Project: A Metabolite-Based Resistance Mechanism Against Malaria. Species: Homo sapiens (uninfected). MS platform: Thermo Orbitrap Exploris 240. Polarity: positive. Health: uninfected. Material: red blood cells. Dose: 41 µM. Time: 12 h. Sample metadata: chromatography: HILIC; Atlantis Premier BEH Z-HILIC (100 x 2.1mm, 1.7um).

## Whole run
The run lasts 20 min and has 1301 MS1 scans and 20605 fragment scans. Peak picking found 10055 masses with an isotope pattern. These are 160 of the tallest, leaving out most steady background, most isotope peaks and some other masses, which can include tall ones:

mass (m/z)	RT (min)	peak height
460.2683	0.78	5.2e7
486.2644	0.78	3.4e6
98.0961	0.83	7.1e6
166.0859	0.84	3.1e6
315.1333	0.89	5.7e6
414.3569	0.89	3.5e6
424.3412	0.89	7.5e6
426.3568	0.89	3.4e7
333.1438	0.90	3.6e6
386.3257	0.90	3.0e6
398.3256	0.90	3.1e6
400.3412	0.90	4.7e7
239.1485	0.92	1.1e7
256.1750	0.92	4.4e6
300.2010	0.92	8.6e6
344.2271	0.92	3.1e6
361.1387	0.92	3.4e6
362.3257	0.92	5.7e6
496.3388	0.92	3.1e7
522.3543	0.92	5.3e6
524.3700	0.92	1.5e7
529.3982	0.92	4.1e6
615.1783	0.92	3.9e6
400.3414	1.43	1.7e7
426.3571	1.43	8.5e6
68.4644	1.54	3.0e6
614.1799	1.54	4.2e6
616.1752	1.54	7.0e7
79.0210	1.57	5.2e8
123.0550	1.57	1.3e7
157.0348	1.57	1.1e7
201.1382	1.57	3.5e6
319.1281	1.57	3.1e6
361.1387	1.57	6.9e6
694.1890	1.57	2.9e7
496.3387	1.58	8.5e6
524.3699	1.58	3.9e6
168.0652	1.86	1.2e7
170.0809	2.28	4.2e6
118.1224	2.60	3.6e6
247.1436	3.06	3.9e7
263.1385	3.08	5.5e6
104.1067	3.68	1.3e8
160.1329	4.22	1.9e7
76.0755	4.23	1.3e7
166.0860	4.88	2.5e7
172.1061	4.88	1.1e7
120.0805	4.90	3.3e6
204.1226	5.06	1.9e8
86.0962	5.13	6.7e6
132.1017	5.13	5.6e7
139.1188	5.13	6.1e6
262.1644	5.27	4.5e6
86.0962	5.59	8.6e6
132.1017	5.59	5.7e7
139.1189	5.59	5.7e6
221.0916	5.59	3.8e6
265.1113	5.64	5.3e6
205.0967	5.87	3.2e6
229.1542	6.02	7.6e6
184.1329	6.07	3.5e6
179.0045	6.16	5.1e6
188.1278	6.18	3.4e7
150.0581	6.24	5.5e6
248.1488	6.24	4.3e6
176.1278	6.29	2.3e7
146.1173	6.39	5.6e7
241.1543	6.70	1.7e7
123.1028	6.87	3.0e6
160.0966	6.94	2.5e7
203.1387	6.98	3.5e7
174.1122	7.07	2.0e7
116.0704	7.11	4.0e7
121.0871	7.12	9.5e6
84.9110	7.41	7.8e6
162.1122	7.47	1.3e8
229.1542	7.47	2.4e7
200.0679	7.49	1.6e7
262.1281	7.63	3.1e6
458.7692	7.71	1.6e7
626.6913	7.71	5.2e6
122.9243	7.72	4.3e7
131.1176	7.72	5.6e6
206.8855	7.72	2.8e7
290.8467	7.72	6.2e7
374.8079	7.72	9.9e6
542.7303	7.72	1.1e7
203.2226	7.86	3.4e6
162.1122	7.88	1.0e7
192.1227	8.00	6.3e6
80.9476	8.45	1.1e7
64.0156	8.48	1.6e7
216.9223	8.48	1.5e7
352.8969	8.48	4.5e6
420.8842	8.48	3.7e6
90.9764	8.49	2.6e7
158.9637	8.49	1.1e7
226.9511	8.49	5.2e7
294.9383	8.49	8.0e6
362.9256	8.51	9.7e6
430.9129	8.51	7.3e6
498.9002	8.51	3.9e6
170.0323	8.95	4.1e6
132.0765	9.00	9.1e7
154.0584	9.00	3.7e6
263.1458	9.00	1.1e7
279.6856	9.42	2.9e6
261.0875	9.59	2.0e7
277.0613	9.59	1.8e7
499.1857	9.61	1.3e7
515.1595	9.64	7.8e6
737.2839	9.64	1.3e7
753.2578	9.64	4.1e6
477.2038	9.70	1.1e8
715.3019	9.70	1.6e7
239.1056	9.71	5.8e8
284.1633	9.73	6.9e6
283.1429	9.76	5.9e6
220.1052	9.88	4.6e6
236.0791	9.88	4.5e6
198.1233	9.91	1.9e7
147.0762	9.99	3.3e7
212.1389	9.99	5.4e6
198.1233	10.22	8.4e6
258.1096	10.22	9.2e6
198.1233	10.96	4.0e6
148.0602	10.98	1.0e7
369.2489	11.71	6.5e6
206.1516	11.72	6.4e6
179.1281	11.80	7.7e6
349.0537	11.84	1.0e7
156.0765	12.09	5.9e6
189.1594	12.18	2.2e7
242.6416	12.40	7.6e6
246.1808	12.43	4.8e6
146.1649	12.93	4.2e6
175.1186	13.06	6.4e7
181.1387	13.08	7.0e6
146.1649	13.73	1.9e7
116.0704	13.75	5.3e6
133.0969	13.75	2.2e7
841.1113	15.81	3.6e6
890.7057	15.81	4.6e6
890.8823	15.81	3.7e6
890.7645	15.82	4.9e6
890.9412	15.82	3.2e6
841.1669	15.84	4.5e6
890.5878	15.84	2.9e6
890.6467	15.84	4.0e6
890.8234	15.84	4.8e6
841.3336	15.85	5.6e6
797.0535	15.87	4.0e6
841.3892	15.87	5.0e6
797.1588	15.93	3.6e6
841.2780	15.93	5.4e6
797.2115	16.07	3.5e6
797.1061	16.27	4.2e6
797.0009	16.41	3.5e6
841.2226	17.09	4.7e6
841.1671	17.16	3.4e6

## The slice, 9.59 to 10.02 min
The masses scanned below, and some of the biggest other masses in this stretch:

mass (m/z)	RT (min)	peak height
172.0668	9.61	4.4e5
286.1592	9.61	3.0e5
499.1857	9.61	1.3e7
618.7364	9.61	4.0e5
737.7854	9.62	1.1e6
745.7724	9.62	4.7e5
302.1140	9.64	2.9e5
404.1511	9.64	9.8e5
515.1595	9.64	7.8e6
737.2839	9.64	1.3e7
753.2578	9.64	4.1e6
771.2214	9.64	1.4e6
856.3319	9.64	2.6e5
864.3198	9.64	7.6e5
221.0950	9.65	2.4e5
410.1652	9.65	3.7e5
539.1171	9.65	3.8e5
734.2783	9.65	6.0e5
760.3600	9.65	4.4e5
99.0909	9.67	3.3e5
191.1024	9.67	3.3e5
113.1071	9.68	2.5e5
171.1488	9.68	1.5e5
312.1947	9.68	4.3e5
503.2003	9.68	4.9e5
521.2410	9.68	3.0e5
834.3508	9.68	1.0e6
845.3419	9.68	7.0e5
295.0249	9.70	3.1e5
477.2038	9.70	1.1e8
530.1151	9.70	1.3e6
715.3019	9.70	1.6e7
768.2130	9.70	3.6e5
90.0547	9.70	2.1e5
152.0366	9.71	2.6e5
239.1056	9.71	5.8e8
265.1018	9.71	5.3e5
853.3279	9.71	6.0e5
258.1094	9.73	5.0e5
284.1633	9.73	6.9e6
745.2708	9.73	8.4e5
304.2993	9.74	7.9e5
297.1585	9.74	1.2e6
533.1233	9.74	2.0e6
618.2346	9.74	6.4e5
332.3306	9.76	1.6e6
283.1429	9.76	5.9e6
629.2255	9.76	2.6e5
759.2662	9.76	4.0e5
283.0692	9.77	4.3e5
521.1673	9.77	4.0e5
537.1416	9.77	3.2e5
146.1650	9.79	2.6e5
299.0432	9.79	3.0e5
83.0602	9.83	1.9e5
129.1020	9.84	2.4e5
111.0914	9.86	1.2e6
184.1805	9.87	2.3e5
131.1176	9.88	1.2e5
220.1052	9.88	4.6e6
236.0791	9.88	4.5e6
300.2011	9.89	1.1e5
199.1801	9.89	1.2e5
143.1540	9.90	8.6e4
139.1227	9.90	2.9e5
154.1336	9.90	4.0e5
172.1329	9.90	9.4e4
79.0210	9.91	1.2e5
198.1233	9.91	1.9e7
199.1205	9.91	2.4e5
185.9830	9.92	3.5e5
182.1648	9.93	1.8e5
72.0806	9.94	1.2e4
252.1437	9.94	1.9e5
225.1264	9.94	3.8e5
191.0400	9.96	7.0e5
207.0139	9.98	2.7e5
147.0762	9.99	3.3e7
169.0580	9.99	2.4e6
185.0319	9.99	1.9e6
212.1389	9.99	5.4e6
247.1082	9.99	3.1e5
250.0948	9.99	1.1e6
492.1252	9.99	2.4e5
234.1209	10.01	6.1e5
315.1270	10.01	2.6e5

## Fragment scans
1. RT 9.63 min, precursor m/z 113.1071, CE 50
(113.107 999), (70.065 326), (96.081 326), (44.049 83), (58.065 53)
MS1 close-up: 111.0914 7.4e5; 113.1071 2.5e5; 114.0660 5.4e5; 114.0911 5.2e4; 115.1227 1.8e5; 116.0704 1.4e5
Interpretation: C6H13N2+; most likely C6H12N2 as [M+H]+. No structure assigned.
Annotated peaks: 44.049 = C2H6N+ loss of C4H7N; 58.065 = C3H8N+ loss of C3H5N; 70.065 = C4H8N+ loss of C2H5N; 96.081 = C6H10N+ loss of NH3; 113.107 = C6H13N2+ (precursor)

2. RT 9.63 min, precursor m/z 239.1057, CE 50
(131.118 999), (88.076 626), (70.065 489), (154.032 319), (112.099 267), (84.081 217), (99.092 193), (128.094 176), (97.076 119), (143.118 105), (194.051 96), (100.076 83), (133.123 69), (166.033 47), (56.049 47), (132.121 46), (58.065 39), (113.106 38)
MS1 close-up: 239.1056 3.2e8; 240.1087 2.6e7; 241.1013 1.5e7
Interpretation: C8H18N2O4S, [M+H]+: 4-(2-Hydroxyethyl)-1-piperazineethanesulfonic acid or an isomer (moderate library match). [NH+]1(CCO)CCN(CCS(=O)(=O)[O-])CC1. Belongs to Diazinanes.
Annotated peaks: 58.065 = C3H8N+ loss of C5H11NO4S; 70.065 = C4H8N+ loss of C4H11NO4S; 84.081 = C5H10N+ loss of C3H9NO4S; 88.076 = C4H10NO+ loss of C4H9NO3S; 97.076 = C5H9N2+; 99.092 = C5H11N2+ loss of C3H8O4S; 100.076 = C5H10NO+ loss of C3H9NO3S; 131.118 = C6H15N2O+ loss of C2H4O3S; 143.118 = C7H15N2O+ loss of CH4O3S

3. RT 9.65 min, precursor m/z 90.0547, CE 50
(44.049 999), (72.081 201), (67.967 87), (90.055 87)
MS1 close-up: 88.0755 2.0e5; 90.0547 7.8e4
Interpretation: Composition C3H8NO2+; not identified further. May be an in-source fragment.
Annotated peaks: 44.049 = C2H6N+ loss of CH2O2; 90.055 = C3H8NO2+ (precursor)

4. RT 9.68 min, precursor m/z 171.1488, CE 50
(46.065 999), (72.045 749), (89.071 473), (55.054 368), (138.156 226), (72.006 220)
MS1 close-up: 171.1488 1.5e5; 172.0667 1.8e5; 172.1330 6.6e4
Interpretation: 3-Cyclohexyl-1,1-dimethylurea, CN(C)C(=O)NC1CCCCC1; C9H18N2O, [M+H]+. No standard was run. Class: Organic carbonic acids and derivatives.
Chance of each structure for C9H18N2O [M+H]+: 3-Cyclohexyl-1,1-dimethylurea, CN(C)C(=O)NC1CCCCC1 (0.90); something else (0.10)
Annotated peaks: 46.065 = C2H8N+ loss of C7H11NO; 55.054 = C4H7+ loss of C5H12N2O; 72.045 = C3H6NO+ loss of C6H13N; 89.071 = C3H9N2O+ loss of C6H10

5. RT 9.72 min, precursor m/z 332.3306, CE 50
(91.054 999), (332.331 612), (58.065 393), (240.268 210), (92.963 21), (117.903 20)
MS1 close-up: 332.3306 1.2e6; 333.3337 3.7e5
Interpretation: Composition C23H42N+; not identified further. Class: Benzene and substituted derivatives.
Annotated peaks: 58.065 = C3H8N+; 91.054 = C7H7+; 240.268 = C16H34N+ loss of C7H8; 332.331 = C23H42N+ (precursor)

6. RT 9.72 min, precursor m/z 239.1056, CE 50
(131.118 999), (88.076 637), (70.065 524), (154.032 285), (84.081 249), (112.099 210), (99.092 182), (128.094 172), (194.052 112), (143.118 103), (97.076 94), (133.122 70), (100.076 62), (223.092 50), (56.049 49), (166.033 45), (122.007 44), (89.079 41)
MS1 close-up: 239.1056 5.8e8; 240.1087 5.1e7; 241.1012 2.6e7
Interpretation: [M+H]+ of C8H18N2O4S. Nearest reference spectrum 4-(2-Hydroxyethyl)-1-piperazineethanesulfonic acid, C(CO)[NH+]1CCN(CCS(=O)(=O)[O-])CC1; the fit is partial, so an isomer is as likely. Compound class: Diazinanes.
Annotated peaks: 70.065 = C4H8N+ loss of C4H11NO4S; 84.081 = C5H10N+ loss of C3H9NO4S; 88.076 = C4H10NO+ loss of C4H9NO3S; 97.076 = C5H9N2+; 99.092 = C5H11N2+ loss of C3H8O4S; 100.076 = C5H10NO+ loss of C3H9NO3S; 131.118 = C6H15N2O+ loss of C2H4O3S; 143.118 = C7H15N2O+ loss of CH4O3S

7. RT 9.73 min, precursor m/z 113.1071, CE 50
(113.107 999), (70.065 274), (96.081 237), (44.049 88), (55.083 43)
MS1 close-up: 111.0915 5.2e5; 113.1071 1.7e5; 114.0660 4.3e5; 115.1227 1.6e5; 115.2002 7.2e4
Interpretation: Composition C6H13N2+; not identified further.
Chance of each structure for C6H12N2 [M+H]+: 2,4,5-trimethyl-2,3-dihydro-1H-imidazole, CC1=C(C)NC(C)N1 (0.03); 5,6-dimethyl-1,2,3,6-tetrahydropyrazine, CC1=NCCNC1C (0.03); 1,2,3,6,7,8-hexahydro-1,4-diazocine, C1=NCCNCCC1 (0.03); 1-[(2R)-pyrrolidin-2-yl]ethanimine, CC(=N)C1CCCN1 (0.03); something else (0.88)
Annotated peaks: 44.049 = C2H6N+ loss of C4H7N; 70.065 = C4H8N+ loss of C2H5N; 96.081 = C6H10N+ loss of NH3; 113.107 = C6H13N2+ (precursor)

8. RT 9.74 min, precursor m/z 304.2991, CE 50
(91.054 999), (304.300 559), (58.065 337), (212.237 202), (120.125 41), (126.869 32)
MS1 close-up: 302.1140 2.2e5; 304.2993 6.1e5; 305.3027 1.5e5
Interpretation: Benzododecinium, CCCCCCCCCCCC[N+](C)(C)Cc1ccccc1 or a close isomer (C21H38N, [M]+). Class: Benzene and substituted derivatives.
Annotated peaks: 58.065 = C3H8N+; 91.054 = C7H7+; 212.237 = C14H30N+ loss of C7H8; 304.300 = C21H38N+ (precursor)

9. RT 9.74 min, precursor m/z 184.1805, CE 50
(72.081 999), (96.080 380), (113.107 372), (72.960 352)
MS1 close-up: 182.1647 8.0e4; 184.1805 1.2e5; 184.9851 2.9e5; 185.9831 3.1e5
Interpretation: C10H22N3+; most likely C10H21N3 as [M+H]+. No structure assigned.
Chance of each structure for C10H21N3 [M+H]+: N'-(3,4,5,6-tetrahydro-2H-azepin-7-yl)butane-1,4-diamine, NCCCCNC1=NCCCCC1 (0.15); something else (0.85)
Annotated peaks: 72.081 = C4H10N+ loss of C6H12N2; 96.080 = C6H10N+ loss of C4H12N2; 113.107 = C6H13N2+ loss of C4H9N

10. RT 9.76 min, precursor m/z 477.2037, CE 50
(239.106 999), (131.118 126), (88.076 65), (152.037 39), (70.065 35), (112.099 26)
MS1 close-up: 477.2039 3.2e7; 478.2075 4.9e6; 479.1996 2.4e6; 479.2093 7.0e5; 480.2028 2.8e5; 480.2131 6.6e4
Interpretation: Elutes with scan 2, and together they fit one molecule, C8H18N2O4S, as [M+H]+ there and [2M+H]+ here. The ion is then C16H37N4O8S2+.
Annotated peaks: 88.076 = C4H10NO+; 131.118 = C6H15N2O+

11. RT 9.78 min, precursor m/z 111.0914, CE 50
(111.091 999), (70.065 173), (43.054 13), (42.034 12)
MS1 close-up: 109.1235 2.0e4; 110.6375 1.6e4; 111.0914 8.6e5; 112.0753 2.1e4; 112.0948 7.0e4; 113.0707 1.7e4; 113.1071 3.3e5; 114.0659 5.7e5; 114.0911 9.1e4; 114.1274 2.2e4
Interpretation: Composition C6H11N2+; not identified further.
Annotated peaks: 42.034 = C2H4N+ loss of C4H7N; 43.054 = C3H7+ loss of C3H4N2; 70.065 = C4H8N+ loss of C2H3N; 111.091 = C6H11N2+ (precursor)

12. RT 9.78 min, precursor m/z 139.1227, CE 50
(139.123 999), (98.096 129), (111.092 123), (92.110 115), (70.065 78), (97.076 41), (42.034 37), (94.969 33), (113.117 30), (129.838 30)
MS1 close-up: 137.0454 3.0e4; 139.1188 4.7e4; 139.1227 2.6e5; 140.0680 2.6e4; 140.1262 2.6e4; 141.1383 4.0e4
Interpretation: Composition C8H15N2+; not identified further.
Annotated peaks: 42.034 = C2H4N+ loss of C6H11N; 70.065 = C4H8N+ loss of C4H7N; 97.076 = C5H9N2+ loss of C3H6; 98.096 = C6H12N+ loss of C2H3N; 111.092 = C6H11N2+ loss of C2H4; 139.123 = C8H15N2+ (precursor)

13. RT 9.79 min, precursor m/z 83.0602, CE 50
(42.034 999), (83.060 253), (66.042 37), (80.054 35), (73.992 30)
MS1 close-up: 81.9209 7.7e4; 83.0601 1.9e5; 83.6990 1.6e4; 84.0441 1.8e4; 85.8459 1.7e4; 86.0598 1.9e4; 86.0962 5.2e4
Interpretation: Composition C4H7N2+; not identified further.
Annotated peaks: 42.034 = C2H4N+ loss of C2H3N; 83.060 = C4H7N2+ (precursor)

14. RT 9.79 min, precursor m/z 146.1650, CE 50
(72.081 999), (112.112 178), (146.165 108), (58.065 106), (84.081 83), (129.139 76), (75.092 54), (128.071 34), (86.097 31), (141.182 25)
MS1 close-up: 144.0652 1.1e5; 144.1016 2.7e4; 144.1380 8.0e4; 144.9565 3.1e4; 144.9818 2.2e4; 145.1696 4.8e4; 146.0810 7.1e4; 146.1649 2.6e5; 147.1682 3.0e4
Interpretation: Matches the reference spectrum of spermidine. Formula C7H19N3, ion [M+H]+, structure N(CCCN)CCCCN.
Annotated peaks: 58.065 = C3H8N+ loss of C4H12N2; 72.081 = C4H10N+ from *CCCCN; 75.092 = C3H11N2+ loss of C4H9N; 129.139 = C7H17N2+ loss of NH3; 146.165 = C7H20N3+ (precursor)

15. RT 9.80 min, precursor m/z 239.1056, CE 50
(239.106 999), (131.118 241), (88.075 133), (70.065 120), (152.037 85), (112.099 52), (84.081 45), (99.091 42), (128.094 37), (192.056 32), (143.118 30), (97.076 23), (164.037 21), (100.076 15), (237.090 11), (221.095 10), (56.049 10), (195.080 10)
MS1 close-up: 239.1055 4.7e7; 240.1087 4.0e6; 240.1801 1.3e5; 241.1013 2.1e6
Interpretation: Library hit: 4-(2-Hydroxyethyl)-1-piperazineethanesulfonic acid; C8H18N2O4S; [M+H]+; N1(CCS(=O)(=O)[O-])CC[NH+](CCO)CC1. Belongs to Organoheterocyclic compounds / Diazinanes.
Annotated peaks: 70.065 = C4H8N+ loss of C4H11NO4S; 84.081 = C5H10N+ loss of C3H9NO4S; 88.075 = C4H10NO+ loss of C4H9NO3S; 97.076 = C5H9N2+; 99.091 = C5H11N2+ loss of C3H8O4S; 100.076 = C5H10NO+ loss of C3H9NO3S; 131.118 = C6H15N2O+ loss of C2H4O3S; 143.118 = C7H15N2O+ loss of CH4O3S; 152.037 = C4H10NO3S+ loss of C4H9NO; 164.037 = C5H10NO3S+ loss of C3H9NO; 195.080 = C6H15N2O3S+ loss of C2H4O; 221.095 = C8H17N2O3S+ loss of H2O; 239.106 = C8H19N2O4S+ (precursor)

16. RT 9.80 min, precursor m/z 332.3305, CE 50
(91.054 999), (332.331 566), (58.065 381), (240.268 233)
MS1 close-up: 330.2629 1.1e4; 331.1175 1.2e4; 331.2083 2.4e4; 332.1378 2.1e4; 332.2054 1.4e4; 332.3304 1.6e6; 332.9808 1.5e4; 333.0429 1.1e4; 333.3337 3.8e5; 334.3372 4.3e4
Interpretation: Composition C23H42N+; not identified further. Class: Benzene and substituted derivatives.
Annotated peaks: 58.065 = C3H8N+; 91.054 = C7H7+; 240.268 = C16H34N+ loss of C7H8; 332.331 = C23H42N+ (precursor)

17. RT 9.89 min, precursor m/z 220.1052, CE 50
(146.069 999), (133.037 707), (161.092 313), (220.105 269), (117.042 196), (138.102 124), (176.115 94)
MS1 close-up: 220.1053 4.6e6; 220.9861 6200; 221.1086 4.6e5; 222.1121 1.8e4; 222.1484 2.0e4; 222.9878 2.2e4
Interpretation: [M+Na]+ of C9H15N3O2; best candidate, uncertain: Hercynine, C[N+](C)(C)C(Cc1cnc[nH]1)C(=O)[O-]. Class: Carboxylic acids and derivatives.
Chance of each structure for C9H15N3O2 [M+Na]+: Hercynine, C[N+](C)(C)C(Cc1cnc[nH]1)C(=O)[O-] (0.58); something else (0.42)
Annotated peaks: 117.042 = C5H6N2Na+ loss of C4H9NO2; 133.037 = C5H6N2NaO+ loss of C4H9NO; 138.102 = C7H12N3+ loss of C2H3NaO2; 146.069 = C6H9N3Na+ loss of C3H6O2; 176.115 = C8H15N3Na+ loss of CO2; 220.105 = C9H15N3NaO2+ (precursor)

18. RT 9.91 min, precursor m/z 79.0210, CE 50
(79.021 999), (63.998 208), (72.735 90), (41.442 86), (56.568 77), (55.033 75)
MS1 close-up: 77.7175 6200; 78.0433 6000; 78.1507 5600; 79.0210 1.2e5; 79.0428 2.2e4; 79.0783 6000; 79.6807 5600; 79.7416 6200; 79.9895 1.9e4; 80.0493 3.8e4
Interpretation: Composition C2H7OS+; not identified further. This scan alone may not settle the call.

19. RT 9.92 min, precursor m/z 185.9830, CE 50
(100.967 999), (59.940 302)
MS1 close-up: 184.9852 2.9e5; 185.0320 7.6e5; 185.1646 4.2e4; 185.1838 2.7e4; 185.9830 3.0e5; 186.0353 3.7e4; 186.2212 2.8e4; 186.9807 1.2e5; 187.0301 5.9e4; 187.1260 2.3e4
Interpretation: Reads as inorganic or metal-containing ion. This scan alone may not settle the call.

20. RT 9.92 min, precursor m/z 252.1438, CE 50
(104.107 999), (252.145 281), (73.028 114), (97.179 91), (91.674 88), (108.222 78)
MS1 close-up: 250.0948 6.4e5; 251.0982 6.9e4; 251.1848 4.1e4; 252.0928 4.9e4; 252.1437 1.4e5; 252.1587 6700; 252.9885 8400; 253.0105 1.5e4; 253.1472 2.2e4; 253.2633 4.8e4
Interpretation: Ion formula probably C10H22NO6+. This scan alone may not settle the call.
Annotated peaks: 73.028 = C3H5O2+ loss of C7H17NO4; 104.107 = C5H14NO+ loss of C5H8O5; 252.145 = C10H22NO6+ (precursor)

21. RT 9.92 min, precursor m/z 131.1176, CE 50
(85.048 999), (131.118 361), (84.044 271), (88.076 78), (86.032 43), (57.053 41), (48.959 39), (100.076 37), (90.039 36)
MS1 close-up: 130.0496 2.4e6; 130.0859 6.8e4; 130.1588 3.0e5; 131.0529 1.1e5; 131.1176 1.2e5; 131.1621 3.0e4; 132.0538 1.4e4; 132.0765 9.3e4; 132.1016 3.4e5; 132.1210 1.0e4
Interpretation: Ion formula probably C6H15N2O+. May be an in-source fragment. Much of the strong signal is not assigned to this ion. The spectrum may be mixed.

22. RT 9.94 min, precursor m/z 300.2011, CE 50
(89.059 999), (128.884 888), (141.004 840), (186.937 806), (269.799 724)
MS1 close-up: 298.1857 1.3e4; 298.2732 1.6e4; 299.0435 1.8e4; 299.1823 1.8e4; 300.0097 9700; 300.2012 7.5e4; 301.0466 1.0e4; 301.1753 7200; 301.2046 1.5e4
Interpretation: Ion formula probably C12H30NO7+. Another ion of the same compound would help confirm this.

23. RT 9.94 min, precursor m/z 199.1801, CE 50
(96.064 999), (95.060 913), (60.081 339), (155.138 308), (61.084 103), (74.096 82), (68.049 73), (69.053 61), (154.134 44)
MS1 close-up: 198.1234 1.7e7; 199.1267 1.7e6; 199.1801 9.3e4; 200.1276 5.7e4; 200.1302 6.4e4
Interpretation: Ion formula probably C11H23N2O+. Much of the strong signal is not assigned to this ion. The spectrum may be mixed.

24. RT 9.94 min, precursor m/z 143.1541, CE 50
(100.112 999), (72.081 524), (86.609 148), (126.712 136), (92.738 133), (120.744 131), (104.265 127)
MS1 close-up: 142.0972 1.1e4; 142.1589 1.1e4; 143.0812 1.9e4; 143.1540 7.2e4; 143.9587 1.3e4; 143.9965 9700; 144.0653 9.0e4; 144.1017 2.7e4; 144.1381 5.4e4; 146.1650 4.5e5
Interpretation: Composition C8H19N2+; not identified further.
Annotated peaks: 72.081 = C4H10N+ loss of C4H9N; 100.112 = C6H14N+ loss of C2H5N

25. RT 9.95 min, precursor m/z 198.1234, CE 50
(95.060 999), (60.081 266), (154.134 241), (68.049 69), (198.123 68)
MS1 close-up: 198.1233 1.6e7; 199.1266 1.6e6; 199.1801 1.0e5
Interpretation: Appears at about the same time as scan 17, and together they fit one molecule, C9H15N3O2, as [M+Na]+ there and [M+H]+ here. Likely Hercynine, C[N+](C)(C)C(Cc1cnc[nH]1)C(=O)[O-] (C9H15N3O2, [M+H]+). Class: Carboxylic acids and derivatives.
Chance of each structure for C9H15N3O2 [M+H]+: Hercynine, C[N+](C)(C)C(Cc1cnc[nH]1)C(=O)[O-] (0.71); something else (0.29)
Annotated peaks: 60.081 = C3H10N+ protonated trimethylamine; 68.049 = C4H6N+ loss of C5H10N2O2; 95.060 = C5H7N2+ loss of C4H9NO2; 154.134 = C8H16N3+ loss of CO2; 198.123 = C9H16N3O2+ (precursor)

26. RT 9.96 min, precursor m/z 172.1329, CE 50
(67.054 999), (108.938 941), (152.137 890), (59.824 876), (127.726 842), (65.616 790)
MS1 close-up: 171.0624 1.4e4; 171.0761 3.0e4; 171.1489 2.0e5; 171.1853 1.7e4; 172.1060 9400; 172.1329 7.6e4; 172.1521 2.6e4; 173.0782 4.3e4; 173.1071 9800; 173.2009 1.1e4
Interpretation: Composition C9H18NO2+; not identified further. Much of the strong signal is not assigned to this ion.

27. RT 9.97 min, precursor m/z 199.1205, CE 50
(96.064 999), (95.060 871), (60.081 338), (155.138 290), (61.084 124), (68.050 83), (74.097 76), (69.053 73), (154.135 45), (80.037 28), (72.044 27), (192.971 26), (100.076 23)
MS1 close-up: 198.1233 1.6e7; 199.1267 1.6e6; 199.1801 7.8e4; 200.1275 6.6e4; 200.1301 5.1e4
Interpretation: Small ions: 95.060 C5H7N2+, 74.097 C4H12N+, 68.050 C4H6N+, 60.081 C3H10N+. Formula: undetermined. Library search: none. The spectrum may be mixed.

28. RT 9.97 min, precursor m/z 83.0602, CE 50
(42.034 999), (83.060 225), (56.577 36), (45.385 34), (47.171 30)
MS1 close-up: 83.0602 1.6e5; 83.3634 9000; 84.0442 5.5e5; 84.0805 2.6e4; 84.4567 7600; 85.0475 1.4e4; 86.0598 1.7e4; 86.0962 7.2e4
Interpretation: Composition C4H7N2+; not identified further. This scan alone may not settle the call.
Annotated peaks: 42.034 = C2H4N+ loss of C2H3N; 83.060 = C4H7N2+ (precursor)

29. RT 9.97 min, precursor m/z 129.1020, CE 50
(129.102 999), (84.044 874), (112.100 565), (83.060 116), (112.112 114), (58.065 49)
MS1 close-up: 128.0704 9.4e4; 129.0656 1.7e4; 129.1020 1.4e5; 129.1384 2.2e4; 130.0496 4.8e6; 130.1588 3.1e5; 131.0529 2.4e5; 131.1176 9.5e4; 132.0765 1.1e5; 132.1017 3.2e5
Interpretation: C6H13N2O+; most likely C6H12N2O as [M+H]+. No structure assigned.
Annotated peaks: 58.065 = C3H8N+ loss of C3H5NO; 83.060 = C4H7N2+ loss of C2H6O; 84.044 = C4H6NO+ loss of C2H7N; 129.102 = C6H13N2O+ (precursor)

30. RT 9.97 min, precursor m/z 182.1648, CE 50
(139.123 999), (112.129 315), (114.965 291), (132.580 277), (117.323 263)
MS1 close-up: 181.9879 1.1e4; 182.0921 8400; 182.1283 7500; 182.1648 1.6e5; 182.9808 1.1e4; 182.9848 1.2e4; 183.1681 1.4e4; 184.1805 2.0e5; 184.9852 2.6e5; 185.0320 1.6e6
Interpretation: C10H20N3+; most likely C10H19N3 as [M+H]+. No structure assigned. Much of the strong signal is not assigned to this ion.

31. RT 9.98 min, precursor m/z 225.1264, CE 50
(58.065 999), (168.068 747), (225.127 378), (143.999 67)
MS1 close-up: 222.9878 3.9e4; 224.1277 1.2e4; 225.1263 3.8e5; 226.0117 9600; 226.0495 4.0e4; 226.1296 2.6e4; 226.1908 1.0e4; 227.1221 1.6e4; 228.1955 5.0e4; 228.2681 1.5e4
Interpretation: C8H21N2O3S+; most likely C8H20N2O3S as [M+H]+. No structure assigned.
Annotated peaks: 58.065 = C3H8N+ loss of C5H13NO3S; 168.068 = C5H14NO3S+ loss of C3H7N; 225.127 = C8H21N2O3S+ (precursor)

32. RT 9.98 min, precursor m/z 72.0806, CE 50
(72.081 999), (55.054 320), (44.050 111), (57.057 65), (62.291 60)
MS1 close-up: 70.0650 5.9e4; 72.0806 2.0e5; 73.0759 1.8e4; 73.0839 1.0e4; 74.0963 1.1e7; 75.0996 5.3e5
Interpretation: C4H10N+; most likely C4H9N as [M+H]+. No structure assigned.
Chance of each structure: Pyrrolidine, C1CCNC1 as [M+H]+ (0.21); 1-amino-2-methylpropan-2-ol, CC(C)(O)CN as [M+H-H2O]+ (0.05); something else (0.74)
Annotated peaks: 44.050 = C2H6N+ loss of C2H4; 55.054 = C4H7+ loss of NH3; 72.081 = C4H10N+ (precursor)

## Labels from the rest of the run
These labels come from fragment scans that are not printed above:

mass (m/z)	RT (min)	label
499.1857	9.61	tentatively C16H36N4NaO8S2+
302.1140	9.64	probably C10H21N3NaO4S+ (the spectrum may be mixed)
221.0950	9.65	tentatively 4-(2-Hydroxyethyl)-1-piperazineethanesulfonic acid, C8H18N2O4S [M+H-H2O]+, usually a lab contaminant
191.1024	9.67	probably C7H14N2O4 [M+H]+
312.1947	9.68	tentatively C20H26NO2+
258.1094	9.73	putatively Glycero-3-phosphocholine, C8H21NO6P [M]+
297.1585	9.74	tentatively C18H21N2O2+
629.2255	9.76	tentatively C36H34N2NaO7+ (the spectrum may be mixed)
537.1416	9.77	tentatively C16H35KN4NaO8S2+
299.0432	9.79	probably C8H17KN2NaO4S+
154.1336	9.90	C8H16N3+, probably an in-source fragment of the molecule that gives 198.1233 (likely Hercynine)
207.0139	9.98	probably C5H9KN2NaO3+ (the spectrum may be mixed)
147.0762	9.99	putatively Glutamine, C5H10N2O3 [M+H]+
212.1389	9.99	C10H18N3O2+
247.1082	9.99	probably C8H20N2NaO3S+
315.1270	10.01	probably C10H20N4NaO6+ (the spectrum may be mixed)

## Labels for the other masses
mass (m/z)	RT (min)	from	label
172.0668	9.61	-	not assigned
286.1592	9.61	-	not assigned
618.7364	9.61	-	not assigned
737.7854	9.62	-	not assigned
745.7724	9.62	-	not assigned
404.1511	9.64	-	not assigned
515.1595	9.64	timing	probably [2M+K]+ of the molecule that gives 221.0950 (C8H18N2O4S), usually a lab contaminant
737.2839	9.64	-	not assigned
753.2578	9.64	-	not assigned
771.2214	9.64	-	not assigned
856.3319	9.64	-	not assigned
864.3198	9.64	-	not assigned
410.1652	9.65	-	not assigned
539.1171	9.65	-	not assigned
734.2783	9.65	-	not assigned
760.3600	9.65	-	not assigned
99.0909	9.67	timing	probably an in-source fragment of the molecule that gives 239.1056 (C8H18N2O4S), usually a lab contaminant
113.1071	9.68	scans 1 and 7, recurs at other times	probably C6H12N2 [M+H]+ (perhaps background, or a peak's tail)
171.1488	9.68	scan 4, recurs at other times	3-Cyclohexyl-1,1-dimethylurea, C9H18N2O [M+H]+ (perhaps background, or a peak's tail)
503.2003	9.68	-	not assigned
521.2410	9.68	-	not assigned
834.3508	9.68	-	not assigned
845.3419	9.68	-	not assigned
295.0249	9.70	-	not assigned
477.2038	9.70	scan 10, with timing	probably [2M+H]+ of the molecule that gives 239.1056 (C8H18N2O4S), usually a lab contaminant
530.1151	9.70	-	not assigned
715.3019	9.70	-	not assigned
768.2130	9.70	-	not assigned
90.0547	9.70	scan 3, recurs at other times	C3H8NO2+ (perhaps background, or a peak's tail)
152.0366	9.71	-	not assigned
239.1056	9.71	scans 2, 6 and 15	putatively 4-(2-Hydroxyethyl)-1-piperazineethanesulfonic acid, C8H18N2O4S [M+H]+, usually a lab contaminant
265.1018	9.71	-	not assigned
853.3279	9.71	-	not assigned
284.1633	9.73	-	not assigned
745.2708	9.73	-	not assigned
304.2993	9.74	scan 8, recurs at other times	Benzododecinium or an isomer, C21H38N [M]+, usually a lab contaminant (perhaps background, or a peak's tail)
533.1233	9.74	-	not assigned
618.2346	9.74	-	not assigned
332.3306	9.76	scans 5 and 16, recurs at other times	C23H42N+ (perhaps background, or a peak's tail)
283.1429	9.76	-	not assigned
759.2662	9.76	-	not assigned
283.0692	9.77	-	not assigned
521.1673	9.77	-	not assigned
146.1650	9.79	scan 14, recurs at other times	putatively spermidine, C7H19N3 [M+H]+ (perhaps background, or a peak's tail)
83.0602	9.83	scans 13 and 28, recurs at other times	C4H7N2+ (perhaps background, or a peak's tail)
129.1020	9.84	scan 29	probably C6H12N2O [M+H]+
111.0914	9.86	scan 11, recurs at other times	C6H11N2+ (perhaps background, or a peak's tail)
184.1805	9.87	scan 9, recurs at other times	probably C10H21N3 [M+H]+ (perhaps background, or a peak's tail)
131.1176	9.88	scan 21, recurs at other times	tentatively C6H15N2O+ (the spectrum may be mixed) (perhaps background, or a peak's tail)
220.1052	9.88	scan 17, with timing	probably [M+Na]+ of the molecule that gives 198.1233 (likely Hercynine)
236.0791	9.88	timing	probably [M+K]+ of the molecule that gives 198.1233 (likely Hercynine)
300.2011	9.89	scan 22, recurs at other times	tentatively C12H30NO7+ (perhaps background, or a peak's tail)
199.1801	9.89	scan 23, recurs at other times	tentatively C11H23N2O+ (the spectrum may be mixed) (perhaps background, or a peak's tail)
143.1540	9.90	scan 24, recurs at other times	C8H19N2+ (perhaps background, or a peak's tail)
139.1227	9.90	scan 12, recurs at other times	C8H15N2+ (perhaps background, or a peak's tail)
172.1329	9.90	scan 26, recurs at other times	probably C9H18NO2+ (the spectrum may be mixed) (perhaps background, or a peak's tail)
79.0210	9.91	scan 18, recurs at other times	probably C2H7OS+ (perhaps background, or a peak's tail)
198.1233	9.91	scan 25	likely Hercynine, C9H15N3O2 [M+H]+
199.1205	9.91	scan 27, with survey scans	probably an isotope peak of 198.1233
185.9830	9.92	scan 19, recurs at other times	probably an inorganic or metal-containing ion (perhaps background, or a peak's tail)
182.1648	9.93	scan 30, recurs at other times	probably C10H19N3 [M+H]+ (the spectrum may be mixed) (perhaps background, or a peak's tail)
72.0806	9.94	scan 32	probably C4H9N [M+H]+
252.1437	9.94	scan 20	tentatively C10H22NO6+
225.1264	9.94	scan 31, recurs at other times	probably C8H20N2O3S [M+H]+ (perhaps background, or a peak's tail)
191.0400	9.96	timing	probably [M+2Na-H]+ of the molecule that gives 147.0762 (putatively Glutamine)
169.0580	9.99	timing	probably [M+Na]+ of the molecule that gives 147.0762 (putatively Glutamine)
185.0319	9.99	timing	probably [M+K]+ of the molecule that gives 147.0762 (putatively Glutamine)
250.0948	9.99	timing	probably [M+K]+ of the molecule that gives 212.1389 (C10H17N3O2)
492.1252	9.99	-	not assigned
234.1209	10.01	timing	probably [M+Na]+ of the molecule that gives 212.1389 (C10H17N3O2)

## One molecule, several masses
- At 9.65 min, 2 masses probably come from one molecule, tentatively 4-(2-Hydroxyethyl)-1-piperazineethanesulfonic acid (C8H18N2O4S), usually a lab contaminant: 221.0950 [M+H-H2O]+ and 515.1595 [2M+K]+.
- At 9.71 min, 3 masses probably come from one molecule, putatively 4-(2-Hydroxyethyl)-1-piperazineethanesulfonic acid (C8H18N2O4S), usually a lab contaminant: 239.1056 [M+H]+, 477.2038 [2M+H]+ and 99.0909 fragment.
- At 9.91 min, 4 masses probably come from one molecule, likely Hercynine (C9H15N3O2): 198.1233 [M+H]+, 220.1052 [M+Na]+, 236.0791 [M+K]+ and 154.1336 fragment.
- At 9.99 min, 4 masses probably come from one molecule, putatively Glutamine (C5H10N2O3): 147.0762 [M+H]+, 169.0580 [M+Na]+, 185.0319 [M+K]+ and 191.0400 [M+2Na-H]+.
- At 9.99 min, 3 masses probably come from one molecule, C10H17N3O2: 212.1389 [M+H]+, 234.1209 [M+Na]+ and 250.0948 [M+K]+.